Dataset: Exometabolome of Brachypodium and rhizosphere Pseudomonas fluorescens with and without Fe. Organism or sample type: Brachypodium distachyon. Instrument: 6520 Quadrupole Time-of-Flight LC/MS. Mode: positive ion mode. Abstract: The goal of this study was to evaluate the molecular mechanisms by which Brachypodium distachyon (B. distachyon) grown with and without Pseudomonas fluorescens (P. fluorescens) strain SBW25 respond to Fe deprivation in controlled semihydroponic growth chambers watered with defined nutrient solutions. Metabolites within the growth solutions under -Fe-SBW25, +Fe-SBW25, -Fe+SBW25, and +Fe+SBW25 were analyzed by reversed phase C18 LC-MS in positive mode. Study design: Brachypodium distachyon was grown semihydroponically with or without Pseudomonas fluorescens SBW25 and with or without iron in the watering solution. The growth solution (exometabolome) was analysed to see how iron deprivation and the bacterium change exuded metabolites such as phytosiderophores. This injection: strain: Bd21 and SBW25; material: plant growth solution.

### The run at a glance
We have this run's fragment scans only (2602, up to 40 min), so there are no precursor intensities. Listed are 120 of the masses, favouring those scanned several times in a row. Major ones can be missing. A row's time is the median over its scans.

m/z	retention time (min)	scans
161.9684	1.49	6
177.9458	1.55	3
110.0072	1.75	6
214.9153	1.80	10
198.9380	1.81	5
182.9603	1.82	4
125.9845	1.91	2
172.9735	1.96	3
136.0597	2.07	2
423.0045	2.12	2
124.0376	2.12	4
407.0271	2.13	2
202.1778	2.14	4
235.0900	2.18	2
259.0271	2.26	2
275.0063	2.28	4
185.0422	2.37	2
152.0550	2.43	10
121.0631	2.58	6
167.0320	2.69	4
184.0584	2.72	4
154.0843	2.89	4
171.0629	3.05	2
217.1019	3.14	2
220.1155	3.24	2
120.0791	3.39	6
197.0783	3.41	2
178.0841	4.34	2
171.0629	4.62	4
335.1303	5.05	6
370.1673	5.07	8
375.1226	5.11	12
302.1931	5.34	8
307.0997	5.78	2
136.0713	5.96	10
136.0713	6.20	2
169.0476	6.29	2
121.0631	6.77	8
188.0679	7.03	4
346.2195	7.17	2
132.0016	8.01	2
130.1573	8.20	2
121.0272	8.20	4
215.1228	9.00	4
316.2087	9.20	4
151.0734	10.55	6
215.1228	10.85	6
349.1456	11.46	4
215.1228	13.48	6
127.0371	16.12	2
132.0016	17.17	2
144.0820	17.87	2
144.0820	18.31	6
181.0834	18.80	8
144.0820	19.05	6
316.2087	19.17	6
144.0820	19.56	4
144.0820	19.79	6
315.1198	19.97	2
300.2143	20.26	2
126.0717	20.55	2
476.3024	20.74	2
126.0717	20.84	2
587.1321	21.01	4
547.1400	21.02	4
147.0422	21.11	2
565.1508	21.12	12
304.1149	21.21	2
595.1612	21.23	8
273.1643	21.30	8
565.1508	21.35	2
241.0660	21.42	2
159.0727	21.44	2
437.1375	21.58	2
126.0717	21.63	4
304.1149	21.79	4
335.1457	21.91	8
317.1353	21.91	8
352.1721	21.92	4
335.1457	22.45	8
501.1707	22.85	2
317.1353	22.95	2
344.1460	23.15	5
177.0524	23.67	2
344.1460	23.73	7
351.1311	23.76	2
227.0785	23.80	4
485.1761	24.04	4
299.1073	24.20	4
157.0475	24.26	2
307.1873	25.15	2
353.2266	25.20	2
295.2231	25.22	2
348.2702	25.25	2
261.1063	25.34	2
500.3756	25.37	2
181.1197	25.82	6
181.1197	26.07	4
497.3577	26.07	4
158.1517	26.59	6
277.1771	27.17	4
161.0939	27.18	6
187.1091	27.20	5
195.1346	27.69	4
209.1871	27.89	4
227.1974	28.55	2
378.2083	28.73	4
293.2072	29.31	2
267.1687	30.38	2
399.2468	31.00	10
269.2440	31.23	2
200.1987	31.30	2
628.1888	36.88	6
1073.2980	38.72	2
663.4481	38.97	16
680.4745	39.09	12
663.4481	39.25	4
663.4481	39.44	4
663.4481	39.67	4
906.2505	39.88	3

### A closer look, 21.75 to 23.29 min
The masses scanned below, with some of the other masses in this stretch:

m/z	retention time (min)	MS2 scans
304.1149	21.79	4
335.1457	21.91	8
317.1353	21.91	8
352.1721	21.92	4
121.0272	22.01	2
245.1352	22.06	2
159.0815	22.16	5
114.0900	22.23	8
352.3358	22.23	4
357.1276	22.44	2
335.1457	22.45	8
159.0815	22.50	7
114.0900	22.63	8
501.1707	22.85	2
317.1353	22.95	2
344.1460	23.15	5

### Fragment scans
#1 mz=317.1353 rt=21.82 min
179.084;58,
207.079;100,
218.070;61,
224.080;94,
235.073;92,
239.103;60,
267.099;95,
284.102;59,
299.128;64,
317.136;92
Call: C18H21O5+; most likely C18H20O5 as [M+H]+. No structure assigned.
Peak formulas, by exact mass: 179.084 = C14H11+; 207.079 = C15H11O+; 218.070 = C16H10O+•; 224.080 = C15H12O2+•; 235.073 = C16H11O2+; 239.103 = C16H15O2+ (loss of C2H6O3); 267.099 = C17H15O3+; 284.102 = C17H16O4+•; 317.136 = C18H21O5+ precursor

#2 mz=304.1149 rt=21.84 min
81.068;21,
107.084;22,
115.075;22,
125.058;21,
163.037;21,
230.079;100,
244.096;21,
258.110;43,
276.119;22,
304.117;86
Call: Ion formula probably C16H18NO5+.
Peak formulas, by exact mass: 81.068 = C6H9+; 107.084 = C8H11+; 115.075 = C6H11O2+; 125.058 = C7H9O2+; 163.037 = C9H7O3+; 230.079 = C13H12NO3+ (loss of C3H6O2); 244.096 = C14H14NO3+ (loss of C2H4O2); 258.110 = C15H16NO3+ (loss of CH2O2); 276.119 = C15H18NO4+ (loss of CO); 304.117 = C16H18NO5+ precursor

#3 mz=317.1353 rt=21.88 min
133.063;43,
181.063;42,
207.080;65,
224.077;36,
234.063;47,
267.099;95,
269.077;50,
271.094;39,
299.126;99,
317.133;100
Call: Ranked ion formulas (unconfirmed): C12H22N4O4P+, score 0.34. Losses from the precursor: H2O to 299.126, C2H6O to 271.094.

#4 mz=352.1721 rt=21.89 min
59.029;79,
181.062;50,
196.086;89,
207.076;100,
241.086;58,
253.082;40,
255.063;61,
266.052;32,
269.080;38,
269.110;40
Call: Ion formula probably C18H26NO6+. A better scan would help confirm this. Some main peaks are unassigned, so the spectrum may be mixed.

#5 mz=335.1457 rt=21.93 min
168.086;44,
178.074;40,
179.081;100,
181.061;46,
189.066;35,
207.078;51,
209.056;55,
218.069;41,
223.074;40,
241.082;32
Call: No confident match or formula.

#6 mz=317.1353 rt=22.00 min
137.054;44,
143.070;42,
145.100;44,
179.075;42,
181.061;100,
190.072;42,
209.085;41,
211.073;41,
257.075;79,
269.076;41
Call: Low-mass fragments fit 145.100 C11H13+.

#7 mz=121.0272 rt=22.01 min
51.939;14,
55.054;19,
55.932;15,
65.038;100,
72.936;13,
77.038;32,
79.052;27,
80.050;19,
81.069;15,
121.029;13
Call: C7H5O2+; most likely C7H4O2 as [M+H]+. No structure assigned.
Peak formulas, by exact mass: 65.038 = C5H5+ (loss of C2O2); 77.038 = C6H5+ (loss of CO2); 121.029 = C7H5O2+ precursor
Ranked candidates for C7H4O2 [M+H]+: 2-hydroxybicyclo[2.2.1]hepta-1,3,5-trien-7-one, O=C1C2=CC(O)=C1C=C2 0.10; 6-oxocyclohex-2-en-4-yne-1-carbaldehyde, O=CC1C=CC#CC1=O 0.03; something else 0.87

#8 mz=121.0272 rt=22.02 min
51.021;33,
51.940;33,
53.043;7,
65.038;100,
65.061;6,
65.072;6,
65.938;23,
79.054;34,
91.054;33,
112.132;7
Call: C7H5O2+; most likely C7H4O2 as [M+H]+. No structure assigned. Some main peaks are unassigned, so the spectrum may be mixed.

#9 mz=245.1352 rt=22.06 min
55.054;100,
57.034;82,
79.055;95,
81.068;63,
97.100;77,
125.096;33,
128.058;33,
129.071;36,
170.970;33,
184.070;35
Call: Low-mass fragments fit 97.100 C7H13+, 81.068 C6H9+, 55.054 C4H7+.

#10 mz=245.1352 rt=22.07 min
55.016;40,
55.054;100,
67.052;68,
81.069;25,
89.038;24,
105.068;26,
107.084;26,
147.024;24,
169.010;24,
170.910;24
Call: Ion formula probably C12H21O5+. A better scan would help confirm this. Some main peaks are unassigned, so the spectrum may be mixed.

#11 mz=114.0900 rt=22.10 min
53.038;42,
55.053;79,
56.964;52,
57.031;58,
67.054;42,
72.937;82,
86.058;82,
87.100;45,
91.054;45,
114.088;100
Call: Losses from the precursor: C2H4 to 86.058. Low-mass fragments fit 86.058 C4H8NO+, 67.054 C5H7+, 55.053 C4H7+, 53.038 C4H5+.

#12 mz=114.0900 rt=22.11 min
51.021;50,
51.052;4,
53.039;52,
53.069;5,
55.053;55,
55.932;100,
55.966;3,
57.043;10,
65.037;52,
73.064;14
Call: Ion formula probably C6H12NO+. A better scan would help confirm this.
Peak formulas, by exact mass: 51.021 = C4H3+; 53.039 = C4H5+ (loss of C2H7NO); 55.053 = C4H7+ (loss of C2H5NO); 65.037 = C5H5+; 73.064 = C4H9O+ (loss of C2H3N)

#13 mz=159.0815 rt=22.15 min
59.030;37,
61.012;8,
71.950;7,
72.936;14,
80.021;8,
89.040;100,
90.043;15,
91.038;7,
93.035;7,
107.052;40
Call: Not annotated.

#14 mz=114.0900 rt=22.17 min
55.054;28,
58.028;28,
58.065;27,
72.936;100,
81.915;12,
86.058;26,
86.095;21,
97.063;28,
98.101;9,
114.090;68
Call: C6H12NO+; most likely C6H11NO as [M+H]+. No structure assigned.

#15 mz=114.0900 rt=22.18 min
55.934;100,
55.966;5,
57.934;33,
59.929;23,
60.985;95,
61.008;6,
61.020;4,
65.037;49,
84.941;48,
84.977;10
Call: Ion formula probably C6H12NO+. A better scan would help confirm this. Some main peaks are unassigned, so the spectrum may be mixed.

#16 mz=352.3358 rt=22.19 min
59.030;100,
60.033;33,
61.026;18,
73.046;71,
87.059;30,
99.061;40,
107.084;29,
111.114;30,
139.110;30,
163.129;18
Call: Unassigned.

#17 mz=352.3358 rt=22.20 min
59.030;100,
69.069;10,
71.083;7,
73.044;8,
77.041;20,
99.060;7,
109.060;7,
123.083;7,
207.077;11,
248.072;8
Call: Low-mass fragments fit 69.069 C5H9+.

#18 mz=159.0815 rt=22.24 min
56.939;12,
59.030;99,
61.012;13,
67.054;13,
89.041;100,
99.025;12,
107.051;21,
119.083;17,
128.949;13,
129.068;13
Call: Low-mass fragments fit 67.054 C5H7+.

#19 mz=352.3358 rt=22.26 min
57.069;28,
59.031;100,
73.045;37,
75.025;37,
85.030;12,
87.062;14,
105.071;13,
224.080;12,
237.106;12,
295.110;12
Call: Low-mass fragments fit 57.069 C4H9+.

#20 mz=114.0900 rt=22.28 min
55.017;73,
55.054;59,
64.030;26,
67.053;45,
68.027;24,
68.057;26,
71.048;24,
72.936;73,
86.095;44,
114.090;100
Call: C6H12NO+; most likely C6H11NO as [M+H]+. No structure assigned.
Peak formulas, by exact mass: 55.017 = C3H3O+ (loss of C3H9N); 55.054 = C4H7+ (loss of C2H5NO); 64.030 = C5H4+•; 67.053 = C5H7+ (loss of CH5NO); 71.048 = C4H7O+ (loss of C2H5N); 86.095 = C5H12N+ (loss of CO); 114.090 = C6H12NO+ precursor
Ranked candidates for C6H11NO [M+H]+: Caprolactam, OC1=NCCCCC1 0.30; 3-(2-methylpropyl)aziridin-2-one, CC(C)CC1NC1=O 0.07; something else 0.63

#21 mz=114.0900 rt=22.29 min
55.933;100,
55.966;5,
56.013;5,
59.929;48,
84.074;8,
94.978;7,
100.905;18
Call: Composition C6H12NO+; not identified further. A better scan would help confirm this. Some main peaks are unassigned, so the spectrum may be mixed.

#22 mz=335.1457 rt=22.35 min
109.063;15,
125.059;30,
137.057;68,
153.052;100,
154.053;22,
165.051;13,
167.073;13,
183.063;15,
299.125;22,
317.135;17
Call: C18H23O6+; most likely C18H22O6 as [M+H]+. No structure assigned.
Peak formulas, by exact mass: 109.063 = C7H9O+; 125.059 = C7H9O2+; 153.052 = C8H9O3+; 183.063 = C9H11O4+; 299.125 = C18H19O4+ (loss of 2 H2O); 317.135 = C18H21O5+ (loss of H2O)

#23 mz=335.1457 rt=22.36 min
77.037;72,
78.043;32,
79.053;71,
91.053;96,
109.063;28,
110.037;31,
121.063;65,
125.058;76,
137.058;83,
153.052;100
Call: C18H23O6+; most likely C18H22O6 as [M+H]+. No structure assigned.
Peak formulas, by exact mass: 77.037 = C6H5+; 79.053 = C6H7+; 91.053 = C7H7+; 109.063 = C7H9O+; 121.063 = C8H9O+; 125.058 = C7H9O2+; 137.058 = C8H9O2+; 153.052 = C8H9O3+

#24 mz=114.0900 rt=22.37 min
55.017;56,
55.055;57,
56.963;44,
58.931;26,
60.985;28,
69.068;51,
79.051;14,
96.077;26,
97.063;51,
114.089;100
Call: Composition C6H12NO+; not identified further.

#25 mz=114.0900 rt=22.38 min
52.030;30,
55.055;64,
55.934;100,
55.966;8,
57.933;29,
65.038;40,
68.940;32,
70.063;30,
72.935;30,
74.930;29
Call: Ion formula probably C6H12NO+. Some main peaks are unassigned, so the spectrum may be mixed.

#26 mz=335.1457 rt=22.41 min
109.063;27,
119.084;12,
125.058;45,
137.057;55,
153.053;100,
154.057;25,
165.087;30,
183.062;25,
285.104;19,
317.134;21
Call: C18H23O6+; most likely C18H22O6 as [M+H]+. No structure assigned. Some main peaks are unassigned, so the spectrum may be mixed.

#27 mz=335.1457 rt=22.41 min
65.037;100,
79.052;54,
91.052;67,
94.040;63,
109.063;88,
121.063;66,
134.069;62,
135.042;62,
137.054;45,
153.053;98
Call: Ion formula probably C18H23O6+. Some main peaks are unassigned, so the spectrum may be mixed.

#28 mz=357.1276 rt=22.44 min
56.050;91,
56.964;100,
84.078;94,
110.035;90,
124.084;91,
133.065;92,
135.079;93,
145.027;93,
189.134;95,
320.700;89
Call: Appears at about the same time as scan 22, and the two masses fit one molecule, C18H22O6, as [M+H]+ there and [M+Na]+ here. So this ion is probably C18H22NaO6+.

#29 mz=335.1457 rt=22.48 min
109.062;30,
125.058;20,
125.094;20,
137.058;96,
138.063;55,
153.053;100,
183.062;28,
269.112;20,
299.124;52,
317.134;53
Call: C18H23O6+; most likely C18H22O6 as [M+H]+. No structure assigned.
Peak formulas, by exact mass: 125.058 = C7H9O2+; 137.058 = C8H9O2+; 153.053 = C8H9O3+; 299.124 = C18H19O4+ (loss of 2 H2O); 317.134 = C18H21O5+ (loss of H2O)

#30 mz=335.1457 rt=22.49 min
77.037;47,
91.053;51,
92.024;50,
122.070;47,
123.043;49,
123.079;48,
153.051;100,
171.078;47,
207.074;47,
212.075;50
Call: Ion formula probably C18H23O6+. A better scan would help confirm this. Some main peaks are unassigned, so the spectrum may be mixed.

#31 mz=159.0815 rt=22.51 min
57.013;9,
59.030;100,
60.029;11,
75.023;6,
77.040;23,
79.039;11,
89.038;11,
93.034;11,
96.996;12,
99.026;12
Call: Low-mass fragments fit 89.038 C7H5+.

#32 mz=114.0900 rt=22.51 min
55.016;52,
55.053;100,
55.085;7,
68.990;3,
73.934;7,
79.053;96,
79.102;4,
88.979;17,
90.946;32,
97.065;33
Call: Composition C6H12NO+; not identified further.
Peak formulas, by exact mass: 55.053 = C4H7+ (loss of C2H5NO); 79.053 = C6H7+ (loss of H2O + NH3); 97.065 = C6H9O+ (loss of NH3)

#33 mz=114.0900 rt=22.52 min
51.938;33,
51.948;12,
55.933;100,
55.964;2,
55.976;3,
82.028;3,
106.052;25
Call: Likely inorganic or metal-containing ion.

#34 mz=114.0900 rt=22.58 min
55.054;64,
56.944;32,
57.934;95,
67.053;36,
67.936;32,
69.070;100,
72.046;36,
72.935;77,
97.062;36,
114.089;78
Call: Losses from the precursor: CH3NO to 69.070. Low-mass fragments fit 69.070 C5H9+, 55.054 C4H7+.

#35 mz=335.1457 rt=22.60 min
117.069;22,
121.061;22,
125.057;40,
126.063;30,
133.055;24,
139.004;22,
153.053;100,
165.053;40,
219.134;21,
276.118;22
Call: Ion formula probably C18H23O6+. A better scan would help confirm this. Some main peaks are unassigned, so the spectrum may be mixed.

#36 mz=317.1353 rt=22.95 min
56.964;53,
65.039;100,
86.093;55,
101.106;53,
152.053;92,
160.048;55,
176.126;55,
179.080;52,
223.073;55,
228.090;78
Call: Composition C18H21O5+; not identified further. A better scan would help confirm this. Some main peaks are unassigned, so the spectrum may be mixed.

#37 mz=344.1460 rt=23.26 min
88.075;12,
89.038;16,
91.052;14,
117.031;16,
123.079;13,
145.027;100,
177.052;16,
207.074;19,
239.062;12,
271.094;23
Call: C19H22NO5+; most likely C19H21NO5 as [M+H]+. No structure assigned.
Peak formulas, by exact mass: 88.075 = C4H10NO+; 89.038 = C7H5+; 123.079 = C8H11O+; 145.027 = C9H5O2+; 177.052 = C10H9O3+; 271.094 = C16H15O4+ (loss of C3H7NO)

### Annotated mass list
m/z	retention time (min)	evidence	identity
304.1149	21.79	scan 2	tentatively C16H18NO5+
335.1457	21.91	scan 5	unlabelled
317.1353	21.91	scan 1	probably C18H20O5 [M+H]+
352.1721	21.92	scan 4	tentatively C18H26NO6+ (the spectrum may be mixed)
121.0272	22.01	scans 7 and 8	probably C7H4O2 [M+H]+
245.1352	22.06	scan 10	tentatively C12H21O5+ (the spectrum may be mixed)
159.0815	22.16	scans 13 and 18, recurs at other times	unlabelled (perhaps background, or a peak's tail)
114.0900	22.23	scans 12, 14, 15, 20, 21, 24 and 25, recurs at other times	probably C6H11NO [M+H]+ (perhaps background, or a peak's tail)
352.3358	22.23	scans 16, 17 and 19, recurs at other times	unlabelled (perhaps background, or a peak's tail)
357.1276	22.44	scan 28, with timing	probably [M+Na]+ of the molecule that gives 335.1457 (C18H22O6)
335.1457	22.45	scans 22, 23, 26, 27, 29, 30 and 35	probably C18H22O6 [M+H]+
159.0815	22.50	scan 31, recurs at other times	unlabelled (perhaps background, or a peak's tail)
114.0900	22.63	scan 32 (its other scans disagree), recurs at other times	C6H12NO+ (perhaps background, or a peak's tail)
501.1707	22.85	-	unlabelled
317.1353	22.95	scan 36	probably C18H21O5+ (the spectrum may be mixed)
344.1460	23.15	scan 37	probably C19H21NO5 [M+H]+

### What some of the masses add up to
- At 22.45 min, 2 masses probably come from one molecule, C18H22O6: 335.1457 [M+H]+ and 357.1276 [M+Na]+.